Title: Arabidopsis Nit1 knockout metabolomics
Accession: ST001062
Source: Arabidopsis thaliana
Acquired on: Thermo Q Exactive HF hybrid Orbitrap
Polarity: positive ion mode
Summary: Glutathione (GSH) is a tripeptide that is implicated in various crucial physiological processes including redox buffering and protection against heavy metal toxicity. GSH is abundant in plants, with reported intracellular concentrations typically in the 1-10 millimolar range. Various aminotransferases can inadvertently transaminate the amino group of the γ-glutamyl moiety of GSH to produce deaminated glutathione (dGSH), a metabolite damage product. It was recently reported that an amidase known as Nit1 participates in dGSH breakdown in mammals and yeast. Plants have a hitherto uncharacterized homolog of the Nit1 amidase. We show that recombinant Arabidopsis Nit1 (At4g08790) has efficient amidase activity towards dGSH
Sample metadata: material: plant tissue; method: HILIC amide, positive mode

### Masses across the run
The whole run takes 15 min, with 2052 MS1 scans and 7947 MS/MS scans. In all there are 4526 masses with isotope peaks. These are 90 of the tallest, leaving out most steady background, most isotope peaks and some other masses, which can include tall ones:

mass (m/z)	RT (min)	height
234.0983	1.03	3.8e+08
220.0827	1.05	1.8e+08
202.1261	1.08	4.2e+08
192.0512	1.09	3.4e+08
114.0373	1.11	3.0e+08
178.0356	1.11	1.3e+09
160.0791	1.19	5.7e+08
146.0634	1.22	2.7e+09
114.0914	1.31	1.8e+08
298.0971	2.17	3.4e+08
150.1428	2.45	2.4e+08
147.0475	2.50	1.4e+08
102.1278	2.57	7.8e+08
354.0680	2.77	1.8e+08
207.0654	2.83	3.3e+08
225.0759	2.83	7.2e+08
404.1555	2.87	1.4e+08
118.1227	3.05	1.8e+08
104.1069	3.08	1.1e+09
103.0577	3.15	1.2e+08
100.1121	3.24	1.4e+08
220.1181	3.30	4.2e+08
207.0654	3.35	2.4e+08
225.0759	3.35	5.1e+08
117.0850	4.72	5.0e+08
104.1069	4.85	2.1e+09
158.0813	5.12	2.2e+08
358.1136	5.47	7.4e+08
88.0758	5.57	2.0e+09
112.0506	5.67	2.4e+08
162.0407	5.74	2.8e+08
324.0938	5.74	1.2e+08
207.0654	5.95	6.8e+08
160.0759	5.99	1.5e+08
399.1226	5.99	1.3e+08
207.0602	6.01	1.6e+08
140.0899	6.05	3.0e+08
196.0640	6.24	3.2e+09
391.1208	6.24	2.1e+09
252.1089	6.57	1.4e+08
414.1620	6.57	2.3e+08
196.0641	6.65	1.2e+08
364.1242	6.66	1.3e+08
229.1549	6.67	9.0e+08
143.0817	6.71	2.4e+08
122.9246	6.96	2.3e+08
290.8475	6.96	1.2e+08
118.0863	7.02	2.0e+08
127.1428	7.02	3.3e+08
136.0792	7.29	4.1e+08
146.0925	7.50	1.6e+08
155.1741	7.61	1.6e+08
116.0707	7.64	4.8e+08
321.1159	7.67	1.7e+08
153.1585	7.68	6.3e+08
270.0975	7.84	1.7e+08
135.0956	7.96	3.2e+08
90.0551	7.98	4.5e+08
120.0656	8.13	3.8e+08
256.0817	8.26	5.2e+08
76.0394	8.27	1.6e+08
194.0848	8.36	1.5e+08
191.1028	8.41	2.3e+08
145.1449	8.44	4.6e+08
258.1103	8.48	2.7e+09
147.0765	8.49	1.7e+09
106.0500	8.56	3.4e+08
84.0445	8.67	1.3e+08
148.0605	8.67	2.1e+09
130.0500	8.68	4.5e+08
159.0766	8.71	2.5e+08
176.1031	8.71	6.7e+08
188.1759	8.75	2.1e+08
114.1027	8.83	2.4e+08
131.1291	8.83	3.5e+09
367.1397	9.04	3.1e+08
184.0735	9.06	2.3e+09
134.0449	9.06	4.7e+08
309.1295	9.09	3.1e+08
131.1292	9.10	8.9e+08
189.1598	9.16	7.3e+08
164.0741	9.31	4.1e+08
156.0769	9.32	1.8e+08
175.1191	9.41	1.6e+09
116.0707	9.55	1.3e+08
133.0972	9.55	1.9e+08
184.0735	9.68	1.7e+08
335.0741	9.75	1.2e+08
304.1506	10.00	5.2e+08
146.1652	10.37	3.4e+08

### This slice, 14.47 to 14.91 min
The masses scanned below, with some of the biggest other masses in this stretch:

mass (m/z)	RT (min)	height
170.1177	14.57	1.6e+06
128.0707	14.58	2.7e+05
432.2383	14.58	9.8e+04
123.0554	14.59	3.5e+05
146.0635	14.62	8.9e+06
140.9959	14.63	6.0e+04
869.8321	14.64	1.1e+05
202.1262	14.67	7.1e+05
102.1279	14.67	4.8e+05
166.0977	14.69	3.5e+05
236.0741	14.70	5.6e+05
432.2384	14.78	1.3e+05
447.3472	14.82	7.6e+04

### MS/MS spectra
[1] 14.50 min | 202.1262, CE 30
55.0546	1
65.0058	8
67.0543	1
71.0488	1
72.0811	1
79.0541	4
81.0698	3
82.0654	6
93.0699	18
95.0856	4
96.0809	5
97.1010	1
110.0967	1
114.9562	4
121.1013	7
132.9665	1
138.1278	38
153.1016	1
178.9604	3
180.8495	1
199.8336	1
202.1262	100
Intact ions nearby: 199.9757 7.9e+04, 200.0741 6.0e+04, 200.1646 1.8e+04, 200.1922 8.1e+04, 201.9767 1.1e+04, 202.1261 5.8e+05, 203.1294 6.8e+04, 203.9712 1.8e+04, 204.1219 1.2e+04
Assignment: Formula C10H19NOS, ion [M+H]+. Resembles 9-methanesulfinylnonanenitrile (CS(=O)CCCCCCCCC#N) but not peak for peak; possibly an isomer. Class: Organosulfur compounds > Sulfoxides.
Fragment ions:
202.1262 = precursor
138.1278 = C9H16N+ loss of CH4OS
121.1013 = C9H13+
96.0809 = C6H10N+ loss of C4H10OS
95.0856 = C7H11+ loss of C3H9NOS
93.0699 = C7H9+
82.0654 = C5H8N+ loss of C5H12OS
81.0698 = C6H9+ loss of C4H11NOS
79.0541 = C6H7+

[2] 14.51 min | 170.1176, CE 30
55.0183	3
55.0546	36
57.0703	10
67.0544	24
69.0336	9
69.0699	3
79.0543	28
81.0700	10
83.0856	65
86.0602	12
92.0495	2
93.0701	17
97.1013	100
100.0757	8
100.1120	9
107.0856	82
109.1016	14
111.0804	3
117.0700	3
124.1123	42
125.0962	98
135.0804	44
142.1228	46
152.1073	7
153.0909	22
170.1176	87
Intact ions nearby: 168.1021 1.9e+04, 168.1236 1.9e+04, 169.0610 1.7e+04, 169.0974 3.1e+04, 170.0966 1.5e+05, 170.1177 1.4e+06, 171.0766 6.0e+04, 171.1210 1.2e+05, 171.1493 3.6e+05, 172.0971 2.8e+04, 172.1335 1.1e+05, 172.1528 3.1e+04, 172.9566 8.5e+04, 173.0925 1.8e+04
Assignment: The ion is C9H16NO2+.
Fragment ions:
170.1176 = precursor
153.0909 = C9H13O2+ loss of NH3
152.1073 = C9H14NO+ loss of H2O
142.1228 = C8H16NO+ loss of CO
135.0804 = C9H11O+ loss of H2O + NH3
125.0962 = C8H13O+ loss of CH3NO
124.1123 = C8H14N+ loss of CH2O2
109.1016 = C8H13+ loss of CH3NO2
107.0856 = C8H11+ loss of CH5NO2
100.1120 = C6H14N+ loss of C3H2O2
100.0757 = C5H10NO+ loss of C4H6O
97.1013 = C7H13+ loss of C2H3NO2
93.0701 = C7H9+ loss of C2H7NO2
86.0602 = C4H8NO+ loss of C5H8O
83.0856 = C6H11+ loss of C3H5NO2
81.0700 = C6H9+ loss of C3H7NO2
79.0543 = C6H7+ loss of C3H9NO2
69.0336 = C4H5O+ loss of C5H11NO
67.0544 = C5H7+ loss of C4H9NO2
57.0703 = C4H9+ loss of C5H7NO2
55.0546 = C4H7+ loss of C5H9NO2

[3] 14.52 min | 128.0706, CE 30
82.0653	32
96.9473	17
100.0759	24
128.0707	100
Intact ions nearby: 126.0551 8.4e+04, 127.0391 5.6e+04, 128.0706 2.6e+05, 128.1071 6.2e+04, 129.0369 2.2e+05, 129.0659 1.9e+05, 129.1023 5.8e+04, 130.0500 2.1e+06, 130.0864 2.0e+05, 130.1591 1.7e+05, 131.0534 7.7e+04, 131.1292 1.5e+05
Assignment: The ion is C6H10NO2+. Likely class: Carboxylic acids and derivatives.
Fragment ions:
128.0707 = precursor
100.0759 = C5H10NO+ loss of CO
82.0653 = C5H8N+ loss of CH2O2

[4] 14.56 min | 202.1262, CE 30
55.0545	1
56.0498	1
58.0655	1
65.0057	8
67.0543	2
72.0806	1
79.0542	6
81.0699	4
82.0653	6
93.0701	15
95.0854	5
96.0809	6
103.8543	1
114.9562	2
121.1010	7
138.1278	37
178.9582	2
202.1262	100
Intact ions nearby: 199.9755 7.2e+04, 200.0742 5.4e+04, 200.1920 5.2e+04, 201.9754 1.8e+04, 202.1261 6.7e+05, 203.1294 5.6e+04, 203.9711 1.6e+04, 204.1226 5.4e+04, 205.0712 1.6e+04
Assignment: Neutral formula C10H19NOS ([M+H]+); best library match 9-methanesulfinylnonanenitrile, SMILES CS(=O)CCCCCCCCC#N. Isomers are not excluded. Compound class: Sulfoxides.
Fragment ions:
202.1262 = precursor
138.1278 = C9H16N+ (piece *CCCCCCCCC#N)
121.1010 = C9H13+
96.0809 = C6H10N+ (piece *CCCCCC#N)
95.0854 = C7H11+ loss of C3H9NOS
93.0701 = C7H9+
82.0653 = C5H8N+ (piece *CCCCC#N)
81.0699 = C6H9+ loss of C4H11NOS
79.0542 = C6H7+

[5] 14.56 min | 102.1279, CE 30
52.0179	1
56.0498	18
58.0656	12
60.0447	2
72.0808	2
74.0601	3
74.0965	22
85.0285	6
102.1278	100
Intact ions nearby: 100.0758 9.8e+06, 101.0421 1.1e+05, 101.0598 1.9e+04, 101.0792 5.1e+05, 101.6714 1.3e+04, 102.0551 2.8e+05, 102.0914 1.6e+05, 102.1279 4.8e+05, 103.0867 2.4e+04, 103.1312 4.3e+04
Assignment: Ion C6H16N+, likely [M+H]+ of C6H15N; structure open. Likely class: Organonitrogen compounds.
Chance of each structure for C6H15N [M+H]+:
Triethylamine, CCN(CC)CC: 0.44
other: 0.56
Fragment ions:
102.1278 = precursor
74.0965 = C4H12N+ loss of C2H4
72.0808 = C4H10N+ loss of C2H6
58.0656 = C3H8N+ loss of C3H8

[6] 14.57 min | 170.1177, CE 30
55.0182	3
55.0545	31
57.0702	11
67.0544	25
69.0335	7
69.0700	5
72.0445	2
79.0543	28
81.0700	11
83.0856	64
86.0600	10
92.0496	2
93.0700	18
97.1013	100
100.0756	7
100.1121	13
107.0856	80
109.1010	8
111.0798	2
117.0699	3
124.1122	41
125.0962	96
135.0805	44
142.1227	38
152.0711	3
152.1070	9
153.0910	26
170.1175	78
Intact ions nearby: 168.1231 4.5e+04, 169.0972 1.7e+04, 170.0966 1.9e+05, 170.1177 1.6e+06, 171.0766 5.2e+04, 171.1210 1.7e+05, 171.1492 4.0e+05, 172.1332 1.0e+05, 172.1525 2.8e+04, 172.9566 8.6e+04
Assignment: The ion is C9H16NO2+.
Fragment ions:
170.1175 = precursor
153.0910 = C9H13O2+ loss of NH3
152.1070 = C9H14NO+ loss of H2O
142.1227 = C8H16NO+ loss of CO
135.0805 = C9H11O+ loss of H2O + NH3
125.0962 = C8H13O+ loss of CH3NO
124.1122 = C8H14N+ loss of CH2O2
109.1010 = C8H13+ loss of CH3NO2
107.0856 = C8H11+ loss of CH5NO2
100.1121 = C6H14N+ loss of C3H2O2
100.0756 = C5H10NO+ loss of C4H6O
97.1013 = C7H13+ loss of C2H3NO2
93.0700 = C7H9+ loss of C2H7NO2
86.0600 = C4H8NO+ loss of C5H8O
83.0856 = C6H11+ loss of C3H5NO2
81.0700 = C6H9+ loss of C3H7NO2
79.0543 = C6H7+ loss of C3H9NO2
69.0700 = C5H9+ loss of C4H7NO2
69.0335 = C4H5O+ loss of C5H11NO
67.0544 = C5H7+ loss of C4H9NO2
57.0702 = C4H9+ loss of C5H7NO2
55.0545 = C4H7+ loss of C5H9NO2

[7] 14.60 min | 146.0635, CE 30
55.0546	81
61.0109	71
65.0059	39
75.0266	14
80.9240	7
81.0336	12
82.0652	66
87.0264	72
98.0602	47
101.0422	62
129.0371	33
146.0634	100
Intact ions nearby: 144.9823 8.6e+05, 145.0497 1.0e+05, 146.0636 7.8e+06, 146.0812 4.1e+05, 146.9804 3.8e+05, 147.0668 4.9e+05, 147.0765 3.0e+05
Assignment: The ion is C6H12NOS+. Likely class: Sulfoxides.
Fragment ions:
146.0634 = precursor
129.0371 = C6H9OS+ loss of NH3
101.0422 = C5H9S+ loss of CH3NO
98.0602 = C5H8NO+ loss of CH4S
87.0264 = C4H7S+ loss of C2H5NO
82.0652 = C5H8N+ loss of CH4OS
81.0336 = C5H5O+
75.0266 = C3H7S+ loss of C3H5NO
65.0059 = CH5OS+ loss of C5H7N
61.0109 = C2H5S+ loss of C4H7NO
55.0546 = C4H7+ loss of C2H5NOS

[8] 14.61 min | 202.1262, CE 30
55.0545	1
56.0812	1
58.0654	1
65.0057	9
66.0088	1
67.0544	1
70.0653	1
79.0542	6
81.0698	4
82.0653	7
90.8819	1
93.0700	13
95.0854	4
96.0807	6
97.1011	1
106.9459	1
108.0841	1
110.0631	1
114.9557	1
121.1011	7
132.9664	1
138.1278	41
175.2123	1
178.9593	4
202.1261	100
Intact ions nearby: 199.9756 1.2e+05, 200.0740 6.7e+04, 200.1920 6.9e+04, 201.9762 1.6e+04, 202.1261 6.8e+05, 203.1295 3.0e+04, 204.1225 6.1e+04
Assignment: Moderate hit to 9-methanesulfinylnonanenitrile, CS(=O)CCCCCCCCC#N; C10H19NOS as [M+H]+. The formula is firmer than the structure. Compound class: Organosulfur compounds / Sulfoxides.
Fragment ions:
202.1261 = precursor
138.1278 = C9H16N+ loss of CH4OS
121.1011 = C9H13+
96.0807 = C6H10N+ loss of C4H10OS
95.0854 = C7H11+ loss of C3H9NOS
93.0700 = C7H9+
82.0653 = C5H8N+ loss of C5H12OS
81.0698 = C6H9+ loss of C4H11NOS
79.0542 = C6H7+

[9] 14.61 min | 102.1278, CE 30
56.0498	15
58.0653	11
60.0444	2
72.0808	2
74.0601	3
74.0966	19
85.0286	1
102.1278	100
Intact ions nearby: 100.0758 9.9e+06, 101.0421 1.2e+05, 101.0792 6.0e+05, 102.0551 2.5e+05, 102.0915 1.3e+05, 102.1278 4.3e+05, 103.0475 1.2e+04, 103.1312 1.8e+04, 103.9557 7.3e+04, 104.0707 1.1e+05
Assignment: Ion C6H16N+, likely [M+H]+ of C6H15N; structure open. Likely class: Organonitrogen compounds.
Chance of each structure for C6H15N [M+H]+:
Triethylamine, CCN(CC)CC: 0.44
other: 0.56
Fragment ions:
102.1278 = precursor
74.0966 = C4H12N+ loss of C2H4
72.0808 = C4H10N+ loss of C2H6
58.0653 = C3H8N+ loss of C3H8

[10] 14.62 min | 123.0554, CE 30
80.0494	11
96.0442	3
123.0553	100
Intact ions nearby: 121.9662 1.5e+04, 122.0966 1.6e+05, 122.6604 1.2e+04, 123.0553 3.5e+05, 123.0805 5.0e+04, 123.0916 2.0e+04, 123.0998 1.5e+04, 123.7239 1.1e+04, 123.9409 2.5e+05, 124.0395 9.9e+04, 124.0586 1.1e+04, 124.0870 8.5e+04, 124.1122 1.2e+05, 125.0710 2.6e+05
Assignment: [M+H]+ of C6H6N2O: Nicotinamide, NC(=O)c1cccnc1. Likely class: Pyridines and derivatives.
Chance of each structure for C6H6N2O [M+H]+:
Nicotinamide, NC(=O)c1cccnc1: 0.91
other: 0.09
Fragment ions:
123.0553 = precursor
96.0442 = C5H6NO+ loss of HCN
80.0494 = C5H6N+ loss of HNCO

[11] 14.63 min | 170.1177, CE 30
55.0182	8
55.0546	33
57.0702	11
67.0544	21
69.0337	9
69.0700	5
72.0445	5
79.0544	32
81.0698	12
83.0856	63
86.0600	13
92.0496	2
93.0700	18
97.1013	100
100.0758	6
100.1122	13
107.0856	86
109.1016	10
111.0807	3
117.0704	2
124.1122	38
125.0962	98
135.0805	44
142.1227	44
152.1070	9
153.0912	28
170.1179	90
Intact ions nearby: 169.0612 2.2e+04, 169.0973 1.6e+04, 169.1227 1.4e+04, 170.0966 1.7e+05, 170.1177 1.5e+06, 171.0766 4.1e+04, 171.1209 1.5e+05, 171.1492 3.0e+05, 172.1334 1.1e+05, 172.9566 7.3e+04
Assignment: The ion is C9H16NO2+.
Fragment ions:
170.1179 = precursor
153.0912 = C9H13O2+ loss of NH3
152.1070 = C9H14NO+ loss of H2O
142.1227 = C8H16NO+ loss of CO
135.0805 = C9H11O+ loss of H2O + NH3
125.0962 = C8H13O+ loss of CH3NO
124.1122 = C8H14N+ loss of CH2O2
109.1016 = C8H13+ loss of CH3NO2
107.0856 = C8H11+ loss of CH5NO2
100.1122 = C6H14N+ loss of C3H2O2
100.0758 = C5H10NO+ loss of C4H6O
97.1013 = C7H13+ loss of C2H3NO2
93.0700 = C7H9+ loss of C2H7NO2
86.0600 = C4H8NO+ loss of C5H8O
83.0856 = C6H11+ loss of C3H5NO2
81.0698 = C6H9+ loss of C3H7NO2
79.0544 = C6H7+ loss of C3H9NO2
72.0445 = C3H6NO+ loss of C6H10O
69.0700 = C5H9+ loss of C4H7NO2
69.0337 = C4H5O+ loss of C5H11NO
67.0544 = C5H7+ loss of C4H9NO2
57.0702 = C4H9+ loss of C5H7NO2
55.0546 = C4H7+ loss of C5H9NO2
55.0182 = C3H3O+ loss of C6H13NO

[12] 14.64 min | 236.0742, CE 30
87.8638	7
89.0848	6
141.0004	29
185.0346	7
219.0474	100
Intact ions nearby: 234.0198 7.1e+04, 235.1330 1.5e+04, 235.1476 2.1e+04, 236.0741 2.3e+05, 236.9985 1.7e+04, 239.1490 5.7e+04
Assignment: The ion is C12H14NO2S+.
Fragment ions:
219.0474 = C12H11O2S+ loss of NH3
141.0004 = C6H5O2S+ loss of C6H9N

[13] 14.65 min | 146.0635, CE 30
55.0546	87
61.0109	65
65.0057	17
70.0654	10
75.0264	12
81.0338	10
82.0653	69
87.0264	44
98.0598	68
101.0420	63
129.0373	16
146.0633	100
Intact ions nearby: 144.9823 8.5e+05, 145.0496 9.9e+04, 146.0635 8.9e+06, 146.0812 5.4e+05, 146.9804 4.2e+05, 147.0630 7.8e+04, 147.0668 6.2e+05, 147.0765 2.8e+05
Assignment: The ion is C6H12NOS+. Likely class: Sulfoxides.
Fragment ions:
146.0633 = precursor
129.0373 = C6H9OS+ loss of NH3
101.0420 = C5H9S+ loss of CH3NO
98.0598 = C5H8NO+ loss of CH4S
87.0264 = C4H7S+ loss of C2H5NO
82.0653 = C5H8N+ loss of CH4OS
81.0338 = C5H5O+
75.0264 = C3H7S+ loss of C3H5NO
70.0654 = C4H8N+ loss of C2H4OS
65.0057 = CH5OS+ loss of C5H7N
61.0109 = C2H5S+ loss of C4H7NO
55.0546 = C4H7+ loss of C2H5NOS

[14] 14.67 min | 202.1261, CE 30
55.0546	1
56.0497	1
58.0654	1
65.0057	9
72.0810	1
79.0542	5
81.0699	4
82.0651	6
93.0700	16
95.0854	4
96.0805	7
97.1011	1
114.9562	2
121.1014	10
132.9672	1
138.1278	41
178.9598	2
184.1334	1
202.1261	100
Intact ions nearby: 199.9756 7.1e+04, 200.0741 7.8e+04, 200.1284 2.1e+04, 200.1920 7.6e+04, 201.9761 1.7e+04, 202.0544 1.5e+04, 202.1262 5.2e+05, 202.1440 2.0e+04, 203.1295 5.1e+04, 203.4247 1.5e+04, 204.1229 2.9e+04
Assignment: Level 2: 9-methanesulfinylnonanenitrile | C10H19NOS | [M+H]+ | CS(=O)CCCCCCCCC#N Isomers are not excluded. Compound class: Organosulfur compounds > Sulfoxides.
Fragment ions:
202.1261 = precursor
138.1278 = C9H16N+ (piece *CCCCCCCCC#N)
121.1014 = C9H13+
96.0805 = C6H10N+ (piece *CCCCCC#N)
95.0854 = C7H11+ loss of C3H9NOS
93.0700 = C7H9+
82.0651 = C5H8N+ (piece *CCCCC#N)
81.0699 = C6H9+ loss of C4H11NOS
79.0542 = C6H7+

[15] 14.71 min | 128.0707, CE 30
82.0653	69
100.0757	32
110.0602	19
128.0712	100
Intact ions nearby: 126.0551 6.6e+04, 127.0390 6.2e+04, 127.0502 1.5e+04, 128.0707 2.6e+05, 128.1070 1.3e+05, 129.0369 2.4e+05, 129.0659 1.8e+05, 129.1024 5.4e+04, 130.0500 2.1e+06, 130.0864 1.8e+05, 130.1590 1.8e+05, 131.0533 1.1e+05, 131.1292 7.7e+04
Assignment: The ion is C6H10NO2+.
Fragment ions:
128.0712 = precursor
110.0602 = C6H8NO+ loss of H2O
100.0757 = C5H10NO+ loss of CO
82.0653 = C5H8N+ loss of CH2O2

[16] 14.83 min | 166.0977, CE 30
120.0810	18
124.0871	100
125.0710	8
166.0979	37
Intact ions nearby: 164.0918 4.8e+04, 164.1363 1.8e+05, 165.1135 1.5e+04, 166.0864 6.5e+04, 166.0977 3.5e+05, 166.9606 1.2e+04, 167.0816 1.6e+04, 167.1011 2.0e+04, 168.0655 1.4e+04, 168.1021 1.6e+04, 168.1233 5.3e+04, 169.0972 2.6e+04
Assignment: Ion C8H12N3O+, likely [M+H]+ of C8H11N3O; structure open.
Fragment ions:
166.0979 = precursor
125.0710 = C6H9N2O+ loss of C2H3N
124.0871 = C6H10N3+ loss of C2H2O

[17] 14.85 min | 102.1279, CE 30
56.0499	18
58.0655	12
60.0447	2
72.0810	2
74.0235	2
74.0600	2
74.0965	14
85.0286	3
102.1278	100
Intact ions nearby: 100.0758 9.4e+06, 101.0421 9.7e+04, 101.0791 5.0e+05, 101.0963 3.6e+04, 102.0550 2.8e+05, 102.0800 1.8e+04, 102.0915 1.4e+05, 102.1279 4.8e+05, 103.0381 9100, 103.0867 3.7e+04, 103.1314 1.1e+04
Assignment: Ion C6H16N+, likely [M+H]+ of C6H15N; structure open. Likely class: Organonitrogen compounds.
Chance of each structure for C6H15N [M+H]+:
Triethylamine, CCN(CC)CC: 0.43
other: 0.57
Fragment ions:
102.1278 = precursor
74.0965 = C4H12N+ loss of C2H4
72.0810 = C4H10N+ loss of C2H6
58.0655 = C3H8N+ loss of C3H8

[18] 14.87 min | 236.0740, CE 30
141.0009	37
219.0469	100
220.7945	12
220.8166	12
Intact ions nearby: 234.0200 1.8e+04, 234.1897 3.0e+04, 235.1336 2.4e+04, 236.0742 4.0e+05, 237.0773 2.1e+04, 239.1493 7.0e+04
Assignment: Tentative composition C12H14NO2S+.
Fragment ions:
219.0469 = C12H11O2S+ loss of NH3
141.0009 = C6H5O2S+ loss of C6H9N

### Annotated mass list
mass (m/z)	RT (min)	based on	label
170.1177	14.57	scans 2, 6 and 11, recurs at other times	C9H16NO2+ (perhaps background, or a peak's tail)
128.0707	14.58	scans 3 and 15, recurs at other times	C6H10NO2+ (perhaps background, or a peak's tail)
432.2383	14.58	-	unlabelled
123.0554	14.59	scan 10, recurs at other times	Nicotinamide, C6H6N2O [M+H]+ (perhaps background, or a peak's tail)
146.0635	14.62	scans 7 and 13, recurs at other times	C6H12NOS+ (perhaps background, or a peak's tail)
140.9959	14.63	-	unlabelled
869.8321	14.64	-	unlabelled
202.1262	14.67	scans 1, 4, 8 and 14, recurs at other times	putatively 9-methanesulfinylnonanenitrile, C10H19NOS [M+H]+ (perhaps background, or a peak's tail)
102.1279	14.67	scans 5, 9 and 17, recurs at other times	probably C6H15N [M+H]+ (perhaps background, or a peak's tail)
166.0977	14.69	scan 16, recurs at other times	probably C8H11N3O [M+H]+ (perhaps background, or a peak's tail)
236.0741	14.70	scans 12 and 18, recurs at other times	C12H14NO2S+ (perhaps background, or a peak's tail)
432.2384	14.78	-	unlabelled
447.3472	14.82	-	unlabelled